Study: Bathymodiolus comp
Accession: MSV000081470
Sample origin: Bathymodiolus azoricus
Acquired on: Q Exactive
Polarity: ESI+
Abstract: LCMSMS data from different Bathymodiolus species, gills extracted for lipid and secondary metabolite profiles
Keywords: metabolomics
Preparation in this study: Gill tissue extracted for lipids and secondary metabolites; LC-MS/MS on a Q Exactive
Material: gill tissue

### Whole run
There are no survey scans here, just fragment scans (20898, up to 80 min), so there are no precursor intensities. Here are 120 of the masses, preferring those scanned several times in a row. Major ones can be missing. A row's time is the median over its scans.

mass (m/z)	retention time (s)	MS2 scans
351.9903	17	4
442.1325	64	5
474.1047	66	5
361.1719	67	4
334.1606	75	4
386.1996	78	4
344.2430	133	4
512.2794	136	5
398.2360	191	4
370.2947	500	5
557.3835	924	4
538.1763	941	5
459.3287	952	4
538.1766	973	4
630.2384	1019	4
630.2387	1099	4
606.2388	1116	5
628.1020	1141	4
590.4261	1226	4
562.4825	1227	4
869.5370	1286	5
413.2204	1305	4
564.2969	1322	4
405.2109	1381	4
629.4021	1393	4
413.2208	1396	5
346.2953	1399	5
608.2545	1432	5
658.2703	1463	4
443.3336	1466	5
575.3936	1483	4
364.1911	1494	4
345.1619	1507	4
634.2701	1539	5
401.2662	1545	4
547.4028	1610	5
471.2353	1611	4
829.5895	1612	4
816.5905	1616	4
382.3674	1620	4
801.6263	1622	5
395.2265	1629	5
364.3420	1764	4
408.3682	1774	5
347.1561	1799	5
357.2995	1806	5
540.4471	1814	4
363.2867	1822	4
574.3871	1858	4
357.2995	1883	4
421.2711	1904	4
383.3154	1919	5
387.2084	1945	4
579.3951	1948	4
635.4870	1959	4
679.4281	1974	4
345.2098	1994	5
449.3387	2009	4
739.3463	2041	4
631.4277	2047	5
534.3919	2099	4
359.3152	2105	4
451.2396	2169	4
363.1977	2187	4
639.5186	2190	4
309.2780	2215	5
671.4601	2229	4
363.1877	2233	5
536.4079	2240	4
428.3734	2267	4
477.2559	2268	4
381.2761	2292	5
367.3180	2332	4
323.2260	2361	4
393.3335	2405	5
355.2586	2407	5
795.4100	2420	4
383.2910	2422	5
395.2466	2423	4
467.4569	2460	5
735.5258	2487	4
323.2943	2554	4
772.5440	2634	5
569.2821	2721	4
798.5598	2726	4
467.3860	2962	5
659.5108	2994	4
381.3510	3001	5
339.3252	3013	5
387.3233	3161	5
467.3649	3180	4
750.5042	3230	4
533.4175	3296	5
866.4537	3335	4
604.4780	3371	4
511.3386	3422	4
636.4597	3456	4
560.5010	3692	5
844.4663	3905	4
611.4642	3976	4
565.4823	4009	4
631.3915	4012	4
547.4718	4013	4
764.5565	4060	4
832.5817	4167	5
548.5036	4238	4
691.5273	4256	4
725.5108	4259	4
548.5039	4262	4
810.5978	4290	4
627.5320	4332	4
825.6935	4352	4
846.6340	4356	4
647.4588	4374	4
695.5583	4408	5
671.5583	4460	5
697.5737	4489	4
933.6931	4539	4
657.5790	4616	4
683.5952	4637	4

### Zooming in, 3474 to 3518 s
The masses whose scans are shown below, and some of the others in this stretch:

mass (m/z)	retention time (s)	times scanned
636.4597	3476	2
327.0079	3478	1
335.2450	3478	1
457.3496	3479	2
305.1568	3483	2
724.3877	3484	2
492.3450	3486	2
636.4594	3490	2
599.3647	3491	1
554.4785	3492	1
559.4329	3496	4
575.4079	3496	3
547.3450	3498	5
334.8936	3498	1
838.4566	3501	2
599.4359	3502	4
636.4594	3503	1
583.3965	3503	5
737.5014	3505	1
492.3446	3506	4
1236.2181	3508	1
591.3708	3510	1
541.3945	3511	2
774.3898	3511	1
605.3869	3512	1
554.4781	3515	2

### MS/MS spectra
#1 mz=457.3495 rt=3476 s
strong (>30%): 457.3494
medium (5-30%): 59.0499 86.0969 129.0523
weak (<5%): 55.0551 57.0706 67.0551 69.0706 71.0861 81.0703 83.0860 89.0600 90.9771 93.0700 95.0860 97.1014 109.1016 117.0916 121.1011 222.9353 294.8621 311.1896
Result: Low-mass fragments fit 121.1011 C9H13+, 117.0916 C6H13O2+, 109.1016 C8H13+, 97.1014 C7H13+, 95.0860 C7H11+, 93.0700 C7H9+, 89.0600 C4H9O2+, 86.0969 C5H12N+, 83.0860 C6H11+, 81.0703 C6H9+, 71.0861 C5H11+, 69.0706 C5H9+, 67.0551 C5H7+, 59.0499 C3H7O+, 57.0706 C4H9+, 55.0551 C4H7+. No formula scored well. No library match.

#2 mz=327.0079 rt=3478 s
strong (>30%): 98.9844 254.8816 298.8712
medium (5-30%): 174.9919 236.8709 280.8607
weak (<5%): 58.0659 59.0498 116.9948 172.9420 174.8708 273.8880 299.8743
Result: Tentative composition C9H19Cl3O4P+. Estimated probability 0.66. Likely class: Organic phosphoric acids and derivatives.
Chance of each structure for C9H18Cl3O4P [M+H]+:
- Tris(1-chloro-2-propyl)phosphate, CC(CCl)OP(=O)(OC(C)CCl)OC(C)CCl: 0.22
- not listed: 0.78

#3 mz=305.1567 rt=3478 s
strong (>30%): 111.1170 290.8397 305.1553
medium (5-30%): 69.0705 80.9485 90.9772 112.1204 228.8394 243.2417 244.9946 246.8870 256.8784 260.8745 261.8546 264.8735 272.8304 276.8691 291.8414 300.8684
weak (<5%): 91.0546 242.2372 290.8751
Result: Low-mass fragments fit 111.1170 C8H15+, 91.0546 C7H7+, 69.0705 C5H9+. No formula scored well. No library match.

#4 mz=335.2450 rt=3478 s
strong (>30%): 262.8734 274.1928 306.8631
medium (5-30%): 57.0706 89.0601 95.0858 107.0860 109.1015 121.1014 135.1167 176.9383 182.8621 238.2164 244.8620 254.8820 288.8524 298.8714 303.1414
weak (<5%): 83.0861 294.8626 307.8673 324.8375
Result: Low-mass fragments fit 135.1167 C10H15+, 121.1014 C9H13+, 109.1015 C8H13+, 107.0860 C8H11+, 95.0858 C7H11+, 89.0601 C4H9O2+, 57.0706 C4H9+. No formula scored well. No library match.

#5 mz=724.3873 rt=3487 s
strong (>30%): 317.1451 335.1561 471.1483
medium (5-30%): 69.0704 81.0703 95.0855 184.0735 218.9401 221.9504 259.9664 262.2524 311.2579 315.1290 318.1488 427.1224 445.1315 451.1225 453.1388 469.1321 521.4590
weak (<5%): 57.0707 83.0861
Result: Low-mass fragments fit 95.0855 C7H11+, 81.0703 C6H9+, 69.0704 C5H9+. No formula scored well. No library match.

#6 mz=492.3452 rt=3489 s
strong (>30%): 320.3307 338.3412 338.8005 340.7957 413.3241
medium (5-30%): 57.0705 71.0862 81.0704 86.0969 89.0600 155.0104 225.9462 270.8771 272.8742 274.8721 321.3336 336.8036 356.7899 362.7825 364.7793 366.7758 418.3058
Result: Low-mass fragments fit 89.0600 C4H9O2+, 86.0969 C5H12N+, 81.0704 C6H9+, 71.0862 C5H11+, 57.0705 C4H9+. No formula scored well. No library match.

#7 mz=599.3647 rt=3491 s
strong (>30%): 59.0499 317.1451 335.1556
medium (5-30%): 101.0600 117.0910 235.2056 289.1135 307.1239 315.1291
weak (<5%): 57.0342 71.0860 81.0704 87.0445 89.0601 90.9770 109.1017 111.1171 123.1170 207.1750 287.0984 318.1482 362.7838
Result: Low-mass fragments fit 117.0910 C6H13O2+, 101.0600 C5H9O2+, 59.0499 C3H7O+. Ranked ion formulas (unconfirmed): C29H51N4O9+ 0.12. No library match.

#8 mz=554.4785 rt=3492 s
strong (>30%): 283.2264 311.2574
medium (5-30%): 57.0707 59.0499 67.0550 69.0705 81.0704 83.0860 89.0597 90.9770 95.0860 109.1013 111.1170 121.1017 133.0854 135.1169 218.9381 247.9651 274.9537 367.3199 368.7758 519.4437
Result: The fragments point to diacylglycerol: DG 14:1_16:1, C33H60O5, [M+NH4]+.
Peak formulas, by exact mass:
- 57.0707: C4H9+
- 59.0499: C3H7O+
- 67.0550: C5H7+
- 69.0705: C5H9+
- 81.0704: C6H9+
- 83.0860: C6H11+
- 95.0860: C7H11+
- 109.1013: C8H13+
- 111.1170: C8H15+
- 121.1017: C9H13+
- 135.1169: C10H15+
- 283.2264: C17H31O3+
- 519.4437: C33H59O4+ loss of H2O + NH3

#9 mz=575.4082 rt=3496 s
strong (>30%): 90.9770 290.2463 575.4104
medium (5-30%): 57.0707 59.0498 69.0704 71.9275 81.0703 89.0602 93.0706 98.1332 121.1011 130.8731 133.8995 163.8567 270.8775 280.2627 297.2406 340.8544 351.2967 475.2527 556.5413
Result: Appears at about the same time as scan 8, and the two masses fit one molecule, C33H60O5, as [M+NH4]+ there and [M+K]+ here. So this ion is probably C33H60KO5+.

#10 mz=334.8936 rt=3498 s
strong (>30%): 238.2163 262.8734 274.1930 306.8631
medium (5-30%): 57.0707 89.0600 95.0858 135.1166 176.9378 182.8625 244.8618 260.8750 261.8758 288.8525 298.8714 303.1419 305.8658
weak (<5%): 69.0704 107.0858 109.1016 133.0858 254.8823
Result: Mass differences fit C2H4 to 306.8631, C2H6O to 288.8525. Low-mass fragments fit 95.0858 C7H11+, 89.0600 C4H9O2+, 57.0707 C4H9+. No formula scored well. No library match.

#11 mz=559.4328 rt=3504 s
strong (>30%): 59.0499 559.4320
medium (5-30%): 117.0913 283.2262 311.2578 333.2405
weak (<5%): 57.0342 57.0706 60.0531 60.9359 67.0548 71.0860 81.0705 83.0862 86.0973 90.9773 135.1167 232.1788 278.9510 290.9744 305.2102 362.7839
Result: Tentative composition C33H60NaO5+.
Peak formulas, by exact mass:
- 57.0342: C3H5O+
- 57.0706: C4H9+
- 59.0499: C3H7O+
- 71.0860: C5H11+
- 81.0705: C6H9+
- 117.0913: C6H13O2+
- 283.2262: C15H32NaO3+
- 305.2102: C17H30NaO3+
- 333.2405: C19H34NaO3+
- 559.4320: precursor

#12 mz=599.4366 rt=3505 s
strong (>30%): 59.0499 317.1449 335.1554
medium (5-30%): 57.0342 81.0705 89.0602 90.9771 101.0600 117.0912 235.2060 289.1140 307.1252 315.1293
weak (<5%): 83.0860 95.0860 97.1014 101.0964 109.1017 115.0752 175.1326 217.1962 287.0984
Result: Tentatively PPG (10), CC(O)COC(C)COC(C)COC(C)COC(C)COC(C)COC(C)COC(C)COC(C)COC(C)CO (C30H62O11, [M+H]+). Estimated probability 0.61. Likely class: Organooxygen compounds.
Peak formulas, by exact mass:
- 57.0342: C3H5O+
- 59.0499: C3H7O+
- 81.0705: C6H9+
- 83.0860: C6H11+
- 89.0602: C4H9O2+
- 95.0860: C7H11+
- 97.1014: C7H13+
- 101.0600: C5H9O2+
- 117.0912: C6H13O2+
- 235.2060: C16H27O+
- 289.1140: C9H21O10+
- 315.1293: C11H23O10+
- 317.1449: C11H25O10+
Chance of each structure for C30H62O11 [M+H]+:
- PPG (10), CC(O)COC(C)COC(C)COC(C)COC(C)COC(C)COC(C)COC(C)COC(C)COC(C)CO: 0.61
- CC(O)COC(C)COC(C)COC(C)COC(C)COCC(C)OCC(C)OCC(C)OCC(C)OCC(C)O: 0.03
- not listed: 0.36

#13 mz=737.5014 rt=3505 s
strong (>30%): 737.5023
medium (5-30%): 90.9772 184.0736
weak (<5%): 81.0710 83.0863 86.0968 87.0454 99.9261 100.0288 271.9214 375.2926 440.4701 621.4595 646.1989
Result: Low-mass fragments fit 86.0968 C5H12N+, 83.0863 C6H11+. No formula scored well. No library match.

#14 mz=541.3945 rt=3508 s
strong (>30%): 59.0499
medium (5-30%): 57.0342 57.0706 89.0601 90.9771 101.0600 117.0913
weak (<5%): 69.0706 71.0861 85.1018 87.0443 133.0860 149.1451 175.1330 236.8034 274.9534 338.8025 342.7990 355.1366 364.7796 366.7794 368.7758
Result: [M+H]+ of C27H56O10; probably PPG (9), CC(O)COC(C)COC(C)COC(C)COC(C)COC(C)COC(C)COC(C)COC(C)CO or a near isomer. Estimated probability 0.80. Likely class: Organooxygen compounds.
Peak formulas, by exact mass:
- 57.0342: C3H5O+
- 57.0706: C4H9+
- 59.0499: C3H7O+
- 89.0601: C4H9O2+
- 101.0600: C5H9O2+
- 117.0913: C6H13O2+
Chance of each structure for C27H56O10 [M+H]+:
- PPG (9), CC(O)COC(C)COC(C)COC(C)COC(C)COC(C)COC(C)COC(C)COC(C)CO: 0.36
- not listed: 0.64

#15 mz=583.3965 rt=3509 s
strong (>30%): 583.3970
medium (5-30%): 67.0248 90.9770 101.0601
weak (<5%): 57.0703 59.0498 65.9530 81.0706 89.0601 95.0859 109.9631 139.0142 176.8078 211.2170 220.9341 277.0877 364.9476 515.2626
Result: Low-mass fragments fit 139.0142 C5H3N2O3+, 101.0601 C5H9O2+, 95.0859 C7H11+, 89.0601 C4H9O2+, 81.0706 C6H9+, 59.0498 C3H7O+, 57.0703 C4H9+. No formula scored well. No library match.

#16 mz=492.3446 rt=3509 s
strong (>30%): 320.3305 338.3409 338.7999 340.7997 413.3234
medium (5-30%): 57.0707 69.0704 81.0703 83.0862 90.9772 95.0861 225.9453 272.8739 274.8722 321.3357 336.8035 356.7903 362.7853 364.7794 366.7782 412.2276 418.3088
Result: Tentative composition C25H51NO6P+. This spectrum alone may not be enough to confirm it.

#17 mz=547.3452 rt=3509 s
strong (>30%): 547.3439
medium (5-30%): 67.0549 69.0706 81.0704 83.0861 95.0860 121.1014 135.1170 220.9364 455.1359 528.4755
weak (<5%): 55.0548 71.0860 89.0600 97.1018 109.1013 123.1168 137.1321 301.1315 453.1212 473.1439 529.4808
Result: Low-mass fragments fit 135.1170 C10H15+, 123.1168 C9H15+, 121.1014 C9H13+, 109.1013 C8H13+, 97.1018 C7H13+, 95.0860 C7H11+, 89.0600 C4H9O2+, 83.0861 C6H11+, 81.0704 C6H9+, 71.0860 C5H11+, 69.0706 C5H9+, 67.0549 C5H7+, 55.0548 C4H7+. No formula scored well. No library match.

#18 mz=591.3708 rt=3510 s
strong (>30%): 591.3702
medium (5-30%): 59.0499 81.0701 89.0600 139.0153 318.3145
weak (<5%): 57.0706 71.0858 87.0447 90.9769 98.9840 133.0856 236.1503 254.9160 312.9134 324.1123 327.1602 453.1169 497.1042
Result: Low-mass fragments fit 89.0600 C4H9O2+, 87.0447 C4H7O2+, 81.0701 C6H9+, 71.0858 C5H11+, 59.0499 C3H7O+, 57.0706 C4H9+. No formula scored well. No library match.

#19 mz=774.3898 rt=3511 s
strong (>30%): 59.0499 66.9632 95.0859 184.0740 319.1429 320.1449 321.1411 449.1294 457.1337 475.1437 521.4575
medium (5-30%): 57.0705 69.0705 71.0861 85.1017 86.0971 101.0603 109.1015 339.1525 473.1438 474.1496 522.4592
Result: Low-mass fragments fit 109.1015 C8H13+, 101.0603 C5H9O2+, 95.0859 C7H11+, 86.0971 C5H12N+, 85.1017 C6H13+, 71.0861 C5H11+, 69.0705 C5H9+, 59.0499 C3H7O+, 57.0705 C4H9+. No formula scored well. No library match.

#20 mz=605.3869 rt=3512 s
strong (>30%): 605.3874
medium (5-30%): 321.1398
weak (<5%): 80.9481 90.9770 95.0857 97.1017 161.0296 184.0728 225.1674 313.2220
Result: Low-mass fragments fit 97.1017 C7H13+, 95.0857 C7H11+. No formula scored well. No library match.

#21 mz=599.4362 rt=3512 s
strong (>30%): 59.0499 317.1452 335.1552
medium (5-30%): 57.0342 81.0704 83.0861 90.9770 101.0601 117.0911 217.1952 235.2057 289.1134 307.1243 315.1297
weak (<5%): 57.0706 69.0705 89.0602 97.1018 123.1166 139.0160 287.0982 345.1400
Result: Tentatively PPG (10), CC(O)COC(C)COC(C)COC(C)COC(C)COC(C)COC(C)COC(C)COC(C)COC(C)CO (C30H62O11, [M+H]+). Estimated probability 0.60. Likely class: Organooxygen compounds.
Peak formulas, by exact mass:
- 57.0342: C3H5O+
- 59.0499: C3H7O+
- 69.0705: C5H9+
- 81.0704: C6H9+
- 83.0861: C6H11+
- 97.1018: C7H13+
- 101.0601: C5H9O2+
- 117.0911: C6H13O2+
- 217.1952: C16H25+
- 235.2057: C16H27O+
- 287.0982: C9H19O10+
- 289.1134: C9H21O10+
- 315.1297: C11H23O10+
- 317.1452: C11H25O10+
- 345.1400: C12H25O11+
Chance of each structure for C30H62O11 [M+H]+:
- PPG (10), CC(O)COC(C)COC(C)COC(C)COC(C)COC(C)COC(C)COC(C)COC(C)COC(C)CO: 0.60
- CC(O)COC(C)COC(C)COC(C)COC(C)COCC(C)OCC(C)OCC(C)OCC(C)OCC(C)O: 0.03
- not listed: 0.37

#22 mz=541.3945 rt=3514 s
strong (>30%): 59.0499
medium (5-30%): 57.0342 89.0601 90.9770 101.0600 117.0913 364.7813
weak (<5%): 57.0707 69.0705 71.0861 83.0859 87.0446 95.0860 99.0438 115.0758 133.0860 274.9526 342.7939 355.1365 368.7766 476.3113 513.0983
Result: [M+H]+ of C27H56O10, probably PPG (9), CC(O)COC(C)COC(C)COC(C)COC(C)COC(C)COC(C)COC(C)COC(C)CO. Estimated probability 0.71. Likely class: Organooxygen compounds.
Peak formulas, by exact mass:
- 57.0342: C3H5O+
- 59.0499: C3H7O+
- 89.0601: C4H9O2+ (*COC(C)CO)
- 101.0600: C5H9O2+
- 117.0913: C6H13O2+
- 133.0860: C6H13O3+
Chance of each structure for C27H56O10 [M+H]+:
- PPG (9), CC(O)COC(C)COC(C)COC(C)COC(C)COC(C)COC(C)COC(C)COC(C)CO: 0.71
- not listed: 0.29

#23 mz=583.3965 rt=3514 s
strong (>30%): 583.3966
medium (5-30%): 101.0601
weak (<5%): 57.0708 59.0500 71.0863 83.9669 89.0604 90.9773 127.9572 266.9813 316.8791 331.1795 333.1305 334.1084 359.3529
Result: Low-mass fragments fit 101.0601 C5H9O2+, 89.0604 C4H9O2+, 71.0863 C5H11+, 59.0500 C3H7O+. No formula scored well. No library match.

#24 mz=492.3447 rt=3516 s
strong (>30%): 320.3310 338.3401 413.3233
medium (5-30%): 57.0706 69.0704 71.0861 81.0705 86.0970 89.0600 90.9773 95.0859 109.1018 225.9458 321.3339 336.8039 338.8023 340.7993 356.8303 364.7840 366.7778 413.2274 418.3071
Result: Low-mass fragments fit 109.1018 C8H13+, 95.0859 C7H11+, 89.0600 C4H9O2+, 86.0970 C5H12N+, 81.0705 C6H9+, 71.0861 C5H11+, 69.0704 C5H9+, 57.0706 C4H9+. No formula scored well. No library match.

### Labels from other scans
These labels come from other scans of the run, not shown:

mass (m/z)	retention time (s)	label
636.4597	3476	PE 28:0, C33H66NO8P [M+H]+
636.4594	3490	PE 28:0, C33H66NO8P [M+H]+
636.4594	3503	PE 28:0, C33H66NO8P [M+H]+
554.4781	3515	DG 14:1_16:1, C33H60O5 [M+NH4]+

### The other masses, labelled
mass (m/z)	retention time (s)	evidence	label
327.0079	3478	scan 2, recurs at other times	tentatively C9H19Cl3O4P+ (perhaps background, or a peak's tail)
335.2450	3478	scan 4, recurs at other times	unknown (perhaps background, or a peak's tail)
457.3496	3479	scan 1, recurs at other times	unknown (perhaps background, or a peak's tail)
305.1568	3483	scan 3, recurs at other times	unknown (perhaps background, or a peak's tail)
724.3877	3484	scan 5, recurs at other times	unknown (perhaps background, or a peak's tail)
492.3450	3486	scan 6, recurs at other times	unknown (perhaps background, or a peak's tail)
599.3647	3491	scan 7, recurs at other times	unknown (perhaps background, or a peak's tail)
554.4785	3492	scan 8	DG 14:1_16:1, C33H60O5 [M+NH4]+
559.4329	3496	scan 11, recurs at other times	tentatively C33H60NaO5+ (perhaps background, or a peak's tail)
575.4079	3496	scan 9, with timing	probably [M+K]+ of the molecule that gives 554.4785 (DG 14:1_16:1)
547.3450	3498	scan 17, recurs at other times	unknown (perhaps background, or a peak's tail)
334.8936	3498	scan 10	unknown
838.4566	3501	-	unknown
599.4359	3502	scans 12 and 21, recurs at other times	tentatively PPG (10), C30H62O11 [M+H]+, usually a lab contaminant (perhaps background, or a peak's tail)
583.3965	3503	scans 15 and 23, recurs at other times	unknown (perhaps background, or a peak's tail)
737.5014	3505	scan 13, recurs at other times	unknown (perhaps background, or a peak's tail)
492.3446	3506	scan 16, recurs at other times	tentatively C25H51NO6P+ (perhaps background, or a peak's tail)
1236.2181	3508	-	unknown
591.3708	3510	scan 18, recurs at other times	unknown (perhaps background, or a peak's tail)
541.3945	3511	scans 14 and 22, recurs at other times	likely PPG (9) or an isomer, C27H56O10 [M+H]+, usually a lab contaminant (perhaps background, or a peak's tail)
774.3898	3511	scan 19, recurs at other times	unknown (perhaps background, or a peak's tail)
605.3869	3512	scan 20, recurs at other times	unknown (perhaps background, or a peak's tail)

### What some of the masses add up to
- At 3492 s, 2 masses probably come from one molecule, DG 14:1_16:1 (C33H60O5): 554.4785 [M+NH4]+ and 575.4079 [M+K]+.